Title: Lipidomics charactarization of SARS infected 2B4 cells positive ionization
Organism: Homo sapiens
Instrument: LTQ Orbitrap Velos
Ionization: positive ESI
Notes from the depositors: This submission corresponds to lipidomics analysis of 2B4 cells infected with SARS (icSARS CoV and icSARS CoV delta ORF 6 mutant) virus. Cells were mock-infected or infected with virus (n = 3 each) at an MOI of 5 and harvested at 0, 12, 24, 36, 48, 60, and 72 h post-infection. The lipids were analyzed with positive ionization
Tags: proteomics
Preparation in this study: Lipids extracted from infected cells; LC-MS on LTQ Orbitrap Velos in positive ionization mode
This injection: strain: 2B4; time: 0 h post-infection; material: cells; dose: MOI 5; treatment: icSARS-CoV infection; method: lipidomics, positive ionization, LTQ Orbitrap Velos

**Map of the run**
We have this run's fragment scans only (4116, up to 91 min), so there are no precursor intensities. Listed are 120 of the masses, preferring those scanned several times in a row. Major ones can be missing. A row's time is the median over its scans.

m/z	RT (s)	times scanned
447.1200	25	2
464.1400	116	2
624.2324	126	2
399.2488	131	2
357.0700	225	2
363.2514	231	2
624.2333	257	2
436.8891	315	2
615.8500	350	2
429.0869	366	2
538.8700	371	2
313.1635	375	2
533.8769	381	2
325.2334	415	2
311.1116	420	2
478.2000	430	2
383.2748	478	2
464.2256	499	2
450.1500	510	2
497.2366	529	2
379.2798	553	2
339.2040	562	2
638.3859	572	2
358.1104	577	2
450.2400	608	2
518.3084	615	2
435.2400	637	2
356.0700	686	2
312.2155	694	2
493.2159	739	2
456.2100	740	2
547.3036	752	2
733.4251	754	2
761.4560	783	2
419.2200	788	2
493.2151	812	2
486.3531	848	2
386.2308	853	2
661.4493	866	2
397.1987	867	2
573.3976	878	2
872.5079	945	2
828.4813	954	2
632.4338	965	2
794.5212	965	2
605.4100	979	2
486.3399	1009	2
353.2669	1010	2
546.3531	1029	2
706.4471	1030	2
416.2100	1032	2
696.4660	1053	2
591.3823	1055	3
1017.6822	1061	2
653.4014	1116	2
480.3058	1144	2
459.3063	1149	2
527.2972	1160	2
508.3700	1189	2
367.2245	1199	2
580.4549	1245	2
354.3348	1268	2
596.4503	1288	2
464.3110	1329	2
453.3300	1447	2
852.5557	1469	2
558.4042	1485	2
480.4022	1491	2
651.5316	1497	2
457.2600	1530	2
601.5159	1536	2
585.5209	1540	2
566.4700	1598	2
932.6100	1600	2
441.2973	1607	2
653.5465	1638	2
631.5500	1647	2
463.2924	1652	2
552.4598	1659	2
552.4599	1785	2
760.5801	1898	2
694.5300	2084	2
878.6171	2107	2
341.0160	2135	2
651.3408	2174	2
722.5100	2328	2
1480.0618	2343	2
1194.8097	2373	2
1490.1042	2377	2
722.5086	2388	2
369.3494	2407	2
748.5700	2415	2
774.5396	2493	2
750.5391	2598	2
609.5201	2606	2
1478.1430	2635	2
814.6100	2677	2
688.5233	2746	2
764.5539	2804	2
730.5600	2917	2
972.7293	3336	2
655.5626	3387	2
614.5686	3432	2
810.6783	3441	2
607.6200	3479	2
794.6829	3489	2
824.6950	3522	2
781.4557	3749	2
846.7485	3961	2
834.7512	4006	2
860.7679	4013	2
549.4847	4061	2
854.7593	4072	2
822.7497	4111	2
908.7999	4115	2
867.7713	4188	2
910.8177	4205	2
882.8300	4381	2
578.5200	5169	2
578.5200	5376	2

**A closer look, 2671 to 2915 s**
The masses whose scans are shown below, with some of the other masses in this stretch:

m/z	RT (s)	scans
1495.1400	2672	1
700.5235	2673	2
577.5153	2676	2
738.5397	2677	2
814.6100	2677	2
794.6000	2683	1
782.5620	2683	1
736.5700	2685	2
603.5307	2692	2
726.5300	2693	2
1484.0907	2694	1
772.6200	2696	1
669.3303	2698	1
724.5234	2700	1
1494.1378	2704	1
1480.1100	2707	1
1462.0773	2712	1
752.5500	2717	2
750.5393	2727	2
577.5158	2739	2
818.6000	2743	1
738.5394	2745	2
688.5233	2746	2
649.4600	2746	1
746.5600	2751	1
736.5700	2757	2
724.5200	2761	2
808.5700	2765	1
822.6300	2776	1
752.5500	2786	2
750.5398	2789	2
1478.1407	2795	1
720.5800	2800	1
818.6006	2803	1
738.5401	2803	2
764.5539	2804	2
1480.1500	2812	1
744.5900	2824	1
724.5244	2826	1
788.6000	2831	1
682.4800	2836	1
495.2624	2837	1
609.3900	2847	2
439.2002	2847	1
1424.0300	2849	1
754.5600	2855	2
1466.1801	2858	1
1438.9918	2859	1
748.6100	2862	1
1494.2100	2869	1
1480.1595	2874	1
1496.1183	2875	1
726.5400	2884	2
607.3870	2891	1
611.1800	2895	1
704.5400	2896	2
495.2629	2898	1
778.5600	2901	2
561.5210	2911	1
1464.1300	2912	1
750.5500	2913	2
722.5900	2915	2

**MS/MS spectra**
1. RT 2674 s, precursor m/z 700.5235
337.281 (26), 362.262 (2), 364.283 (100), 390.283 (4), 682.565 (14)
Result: Probably PE 34:1, C39H76NO8P, as [M+H-H2O]+. Estimated probability 0.71.

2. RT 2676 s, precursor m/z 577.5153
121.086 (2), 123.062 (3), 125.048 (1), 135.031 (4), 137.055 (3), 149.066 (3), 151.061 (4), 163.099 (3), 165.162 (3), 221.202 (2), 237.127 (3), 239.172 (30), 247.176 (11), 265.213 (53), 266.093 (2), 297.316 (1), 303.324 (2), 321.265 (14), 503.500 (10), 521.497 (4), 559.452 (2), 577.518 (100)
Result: Ion formula C37H69O4+; adduct and structure open. This scan alone may not settle the call.

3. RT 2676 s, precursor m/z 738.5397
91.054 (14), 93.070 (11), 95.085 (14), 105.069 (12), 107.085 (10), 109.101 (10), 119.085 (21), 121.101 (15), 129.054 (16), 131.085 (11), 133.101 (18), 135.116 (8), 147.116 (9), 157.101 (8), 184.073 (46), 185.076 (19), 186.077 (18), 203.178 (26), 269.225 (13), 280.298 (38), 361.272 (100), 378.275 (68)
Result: Assigned product ions: 378.275 C19H41NO4P+, 361.272 C23H37O3+, 280.298 C19H38N+, 203.178 C15H23+, 184.073 C5H15NO4P+, 119.085 C9H11+. Ion formula C42H77NO7P+; adduct and structure open. Estimated probability 1.00.

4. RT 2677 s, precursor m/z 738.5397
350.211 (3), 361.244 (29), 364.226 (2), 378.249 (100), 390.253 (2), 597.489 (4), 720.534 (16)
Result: Best ion formula, uncertain: C42H77NO7P+. This scan alone may not settle the call.

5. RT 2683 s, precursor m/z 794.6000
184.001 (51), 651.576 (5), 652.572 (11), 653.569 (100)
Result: Best ion formula, uncertain: C46H85NO7P+. This scan alone may not settle the call.

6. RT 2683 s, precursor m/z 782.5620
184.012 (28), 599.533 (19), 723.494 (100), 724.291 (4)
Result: Best ion formula, uncertain: C42H82NNaO8P+. This scan alone may not settle the call.

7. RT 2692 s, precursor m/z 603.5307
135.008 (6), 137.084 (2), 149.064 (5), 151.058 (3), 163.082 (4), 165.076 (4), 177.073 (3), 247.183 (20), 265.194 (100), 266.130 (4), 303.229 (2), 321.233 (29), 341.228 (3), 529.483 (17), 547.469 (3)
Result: Ion C39H71O4+, likely [M+H-H2O]+ of C39H72O5; structure open. Estimated probability 0.90. Likely class: Glycerolipids. This scan alone may not settle the call.

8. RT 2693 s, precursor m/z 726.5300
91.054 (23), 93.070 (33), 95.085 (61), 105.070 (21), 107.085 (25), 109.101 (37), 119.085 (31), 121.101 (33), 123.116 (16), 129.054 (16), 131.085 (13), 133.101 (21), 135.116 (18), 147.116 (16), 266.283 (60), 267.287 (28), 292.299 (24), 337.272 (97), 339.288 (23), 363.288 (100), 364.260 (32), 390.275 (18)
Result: Low-mass fragments fit 121.101 C9H13+, 119.085 C9H11+, 109.101 C8H13+, 95.085 C7H11+, 93.070 C7H9+. Ranked ion formulas (unconfirmed): C44H72NO7+, score 0.14. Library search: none.

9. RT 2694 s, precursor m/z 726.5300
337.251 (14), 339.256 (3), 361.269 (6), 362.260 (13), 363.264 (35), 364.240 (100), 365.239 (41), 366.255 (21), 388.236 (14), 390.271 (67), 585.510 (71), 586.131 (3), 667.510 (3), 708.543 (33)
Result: Mass differences fit C2H8NO4P to 585.510. A weak lead: PE O-36:5, C41H74NO7P, [M+H]+. What was isolated is the M+2 isotope of that ion. Estimated probability 0.65.

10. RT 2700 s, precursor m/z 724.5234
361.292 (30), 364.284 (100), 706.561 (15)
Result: Ion formula C41H75NO7P+; adduct and structure open. This scan alone may not settle the call. Estimated probability 0.93.

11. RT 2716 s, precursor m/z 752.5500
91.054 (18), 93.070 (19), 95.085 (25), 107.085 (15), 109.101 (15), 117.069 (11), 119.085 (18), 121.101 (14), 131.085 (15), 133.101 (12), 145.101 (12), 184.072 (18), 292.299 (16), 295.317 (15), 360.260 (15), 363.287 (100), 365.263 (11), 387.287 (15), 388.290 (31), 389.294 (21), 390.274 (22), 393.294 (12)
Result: Low-mass fragments fit 119.085 C9H11+, 109.101 C8H13+, 95.085 C7H11+, 93.070 C7H9+, 91.054 C7H7+. Often a marker: 91.054 (benzyl or tropylium); isomers are possible. Formula: undetermined. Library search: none.

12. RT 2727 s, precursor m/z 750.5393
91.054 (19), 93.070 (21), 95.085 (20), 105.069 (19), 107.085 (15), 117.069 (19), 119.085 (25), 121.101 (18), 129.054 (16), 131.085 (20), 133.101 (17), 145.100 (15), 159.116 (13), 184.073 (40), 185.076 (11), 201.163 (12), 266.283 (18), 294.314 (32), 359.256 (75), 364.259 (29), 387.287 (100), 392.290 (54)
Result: Assigned ions: 392.290 C20H43NO4P+, 387.287 C25H39O3+, 359.256 C23H35O3+, 184.073 C5H15NO4P+. Ion formula C43H77NO7P+; adduct and structure open. Estimated probability 1.00.

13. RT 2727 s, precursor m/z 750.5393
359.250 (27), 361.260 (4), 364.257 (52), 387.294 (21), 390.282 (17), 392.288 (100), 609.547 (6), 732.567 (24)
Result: Ion formula C43H77NO7P+; adduct and structure open. This scan alone may not settle the call.

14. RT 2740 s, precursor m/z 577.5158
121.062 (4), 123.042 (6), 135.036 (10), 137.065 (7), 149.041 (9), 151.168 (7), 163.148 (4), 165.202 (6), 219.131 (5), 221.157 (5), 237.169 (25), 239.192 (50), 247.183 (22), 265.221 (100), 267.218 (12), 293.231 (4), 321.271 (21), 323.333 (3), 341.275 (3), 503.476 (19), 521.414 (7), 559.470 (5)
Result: Ion formula C37H69O4+; adduct and structure open. This scan alone may not settle the call.

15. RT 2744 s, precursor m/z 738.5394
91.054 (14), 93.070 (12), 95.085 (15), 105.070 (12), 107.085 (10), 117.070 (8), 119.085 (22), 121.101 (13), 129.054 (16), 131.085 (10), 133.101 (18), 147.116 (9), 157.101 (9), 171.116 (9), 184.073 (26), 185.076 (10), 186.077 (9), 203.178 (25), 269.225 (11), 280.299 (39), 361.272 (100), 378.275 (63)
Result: Assigned product ions: 378.275 C19H41NO4P+, 361.272 C23H37O3+, 280.299 C19H38N+. Ion formula C42H77NO7P+; adduct and structure open. Estimated probability 1.00.

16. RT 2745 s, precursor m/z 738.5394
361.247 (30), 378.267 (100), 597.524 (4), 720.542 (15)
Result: Best ion formula, uncertain: C42H77NO7P+. This scan alone may not settle the call. Estimated probability 0.75.

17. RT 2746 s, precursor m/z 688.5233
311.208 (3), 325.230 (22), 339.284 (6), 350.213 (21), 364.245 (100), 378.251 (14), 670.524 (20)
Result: Ion formula C38H75NO7P+; adduct and structure open. This scan alone may not settle the call.

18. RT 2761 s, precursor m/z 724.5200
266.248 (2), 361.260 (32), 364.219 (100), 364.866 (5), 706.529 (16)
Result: Ion formula C41H75NO7P+; adduct and structure open. This scan alone may not settle the call. Estimated probability 0.97.

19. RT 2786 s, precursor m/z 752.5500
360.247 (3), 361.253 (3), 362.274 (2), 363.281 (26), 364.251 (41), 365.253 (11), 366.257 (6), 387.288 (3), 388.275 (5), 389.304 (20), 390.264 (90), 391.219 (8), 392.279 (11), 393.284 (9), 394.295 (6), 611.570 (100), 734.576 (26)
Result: Best ion formula, uncertain: C43H77NO7P+. What was isolated is the M+2 isotope of that ion. Estimated probability 0.51.

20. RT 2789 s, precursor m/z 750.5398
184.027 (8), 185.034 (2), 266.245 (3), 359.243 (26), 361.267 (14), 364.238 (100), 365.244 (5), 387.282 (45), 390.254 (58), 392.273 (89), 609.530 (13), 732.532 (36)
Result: Mass differences fit H2O to 732.532. Best ion formula, uncertain: C43H77NO7P+. Estimated probability 0.79.

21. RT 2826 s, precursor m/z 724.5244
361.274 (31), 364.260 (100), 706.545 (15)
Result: Ion formula C41H75NO7P+; adduct and structure open. Estimated probability 0.94.

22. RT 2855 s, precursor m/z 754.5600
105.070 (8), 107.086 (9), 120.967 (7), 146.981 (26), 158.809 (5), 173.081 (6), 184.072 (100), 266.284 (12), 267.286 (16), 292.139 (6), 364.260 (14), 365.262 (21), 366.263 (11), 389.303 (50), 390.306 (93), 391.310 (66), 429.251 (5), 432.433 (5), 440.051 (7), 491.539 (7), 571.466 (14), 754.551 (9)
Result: Low-mass fragments fit 173.081 C9H9N4+, 107.086 C8H11+, 105.070 C8H9+. Formula: undetermined. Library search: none.

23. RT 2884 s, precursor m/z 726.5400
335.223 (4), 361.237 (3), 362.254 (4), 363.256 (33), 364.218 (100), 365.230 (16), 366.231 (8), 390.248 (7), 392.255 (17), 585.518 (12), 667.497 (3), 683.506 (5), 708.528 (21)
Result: Mass differences fit H2O to 708.528. A weak lead: PE O-36:4, C41H76NO7P, [M+H]+. Estimated probability 0.67.

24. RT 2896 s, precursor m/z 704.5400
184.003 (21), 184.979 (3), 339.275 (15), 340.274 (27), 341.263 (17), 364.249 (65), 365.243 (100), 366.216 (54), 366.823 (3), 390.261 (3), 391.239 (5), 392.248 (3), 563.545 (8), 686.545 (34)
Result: Best ion formula, uncertain: C42H74NO7+. This scan alone may not settle the call.

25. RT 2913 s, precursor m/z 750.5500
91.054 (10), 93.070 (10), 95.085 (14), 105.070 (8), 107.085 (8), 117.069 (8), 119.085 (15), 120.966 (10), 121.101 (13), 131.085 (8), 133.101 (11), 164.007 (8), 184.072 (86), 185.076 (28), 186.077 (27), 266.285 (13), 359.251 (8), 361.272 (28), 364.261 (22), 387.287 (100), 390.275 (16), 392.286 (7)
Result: Low-mass fragments fit 133.101 C10H13+, 121.101 C9H13+, 119.085 C9H11+, 95.085 C7H11+, 91.054 C7H7+. Formula: undetermined. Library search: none.

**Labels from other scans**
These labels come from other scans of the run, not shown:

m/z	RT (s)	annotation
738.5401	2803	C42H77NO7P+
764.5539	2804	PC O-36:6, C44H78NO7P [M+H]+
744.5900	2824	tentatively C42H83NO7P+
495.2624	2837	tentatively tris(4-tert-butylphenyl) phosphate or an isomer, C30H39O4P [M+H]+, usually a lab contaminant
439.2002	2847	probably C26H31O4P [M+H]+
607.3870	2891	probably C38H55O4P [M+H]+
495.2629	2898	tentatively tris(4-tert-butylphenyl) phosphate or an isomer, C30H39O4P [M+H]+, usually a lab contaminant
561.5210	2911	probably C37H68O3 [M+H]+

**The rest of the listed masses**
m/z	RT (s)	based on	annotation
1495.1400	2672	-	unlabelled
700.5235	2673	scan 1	likely PE 34:1, C39H76NO8P [M+H-H2O]+
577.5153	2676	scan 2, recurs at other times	probably C37H69O4+ (perhaps background, or a peak's tail)
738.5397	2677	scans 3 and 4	C42H77NO7P+
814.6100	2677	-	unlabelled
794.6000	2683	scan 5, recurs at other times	tentatively C46H85NO7P+ (perhaps background, or a peak's tail)
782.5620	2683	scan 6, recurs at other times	tentatively C42H82NNaO8P+ (perhaps background, or a peak's tail)
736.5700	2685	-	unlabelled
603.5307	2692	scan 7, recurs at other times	probably C39H72O5 [M+H-H2O]+ (perhaps background, or a peak's tail)
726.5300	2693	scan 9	perhaps an isotope peak of C41H75NO7P+
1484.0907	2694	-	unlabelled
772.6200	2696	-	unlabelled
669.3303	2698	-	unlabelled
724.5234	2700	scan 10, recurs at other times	probably C41H75NO7P+ (perhaps background, or a peak's tail)
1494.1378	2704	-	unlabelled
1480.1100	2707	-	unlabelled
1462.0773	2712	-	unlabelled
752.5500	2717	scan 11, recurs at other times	unlabelled (perhaps background, or a peak's tail)
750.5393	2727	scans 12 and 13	C43H77NO7P+
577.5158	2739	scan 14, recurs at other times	probably C37H69O4+ (perhaps background, or a peak's tail)
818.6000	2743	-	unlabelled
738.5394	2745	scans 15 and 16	C42H77NO7P+
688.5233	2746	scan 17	probably C38H75NO7P+
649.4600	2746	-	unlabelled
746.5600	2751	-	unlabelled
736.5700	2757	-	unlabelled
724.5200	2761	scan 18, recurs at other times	probably C41H75NO7P+ (perhaps background, or a peak's tail)
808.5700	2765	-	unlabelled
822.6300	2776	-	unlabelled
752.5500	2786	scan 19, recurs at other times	perhaps an isotope peak of C43H77NO7P+ (perhaps background, or a peak's tail)
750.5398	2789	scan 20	tentatively C43H77NO7P+
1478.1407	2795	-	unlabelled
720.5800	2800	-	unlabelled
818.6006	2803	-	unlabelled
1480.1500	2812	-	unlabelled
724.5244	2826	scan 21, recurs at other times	C41H75NO7P+ (perhaps background, or a peak's tail)
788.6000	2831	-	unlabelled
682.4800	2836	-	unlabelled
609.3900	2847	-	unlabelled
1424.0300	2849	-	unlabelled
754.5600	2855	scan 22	unlabelled
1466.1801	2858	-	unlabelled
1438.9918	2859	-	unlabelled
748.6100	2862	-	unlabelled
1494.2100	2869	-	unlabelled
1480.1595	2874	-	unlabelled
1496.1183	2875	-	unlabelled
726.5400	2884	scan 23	tentatively PE O-36:4, C41H76NO7P [M+H]+
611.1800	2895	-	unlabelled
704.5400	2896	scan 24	tentatively C42H74NO7+
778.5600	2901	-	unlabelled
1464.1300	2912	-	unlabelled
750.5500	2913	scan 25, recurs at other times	unlabelled (perhaps background, or a peak's tail)
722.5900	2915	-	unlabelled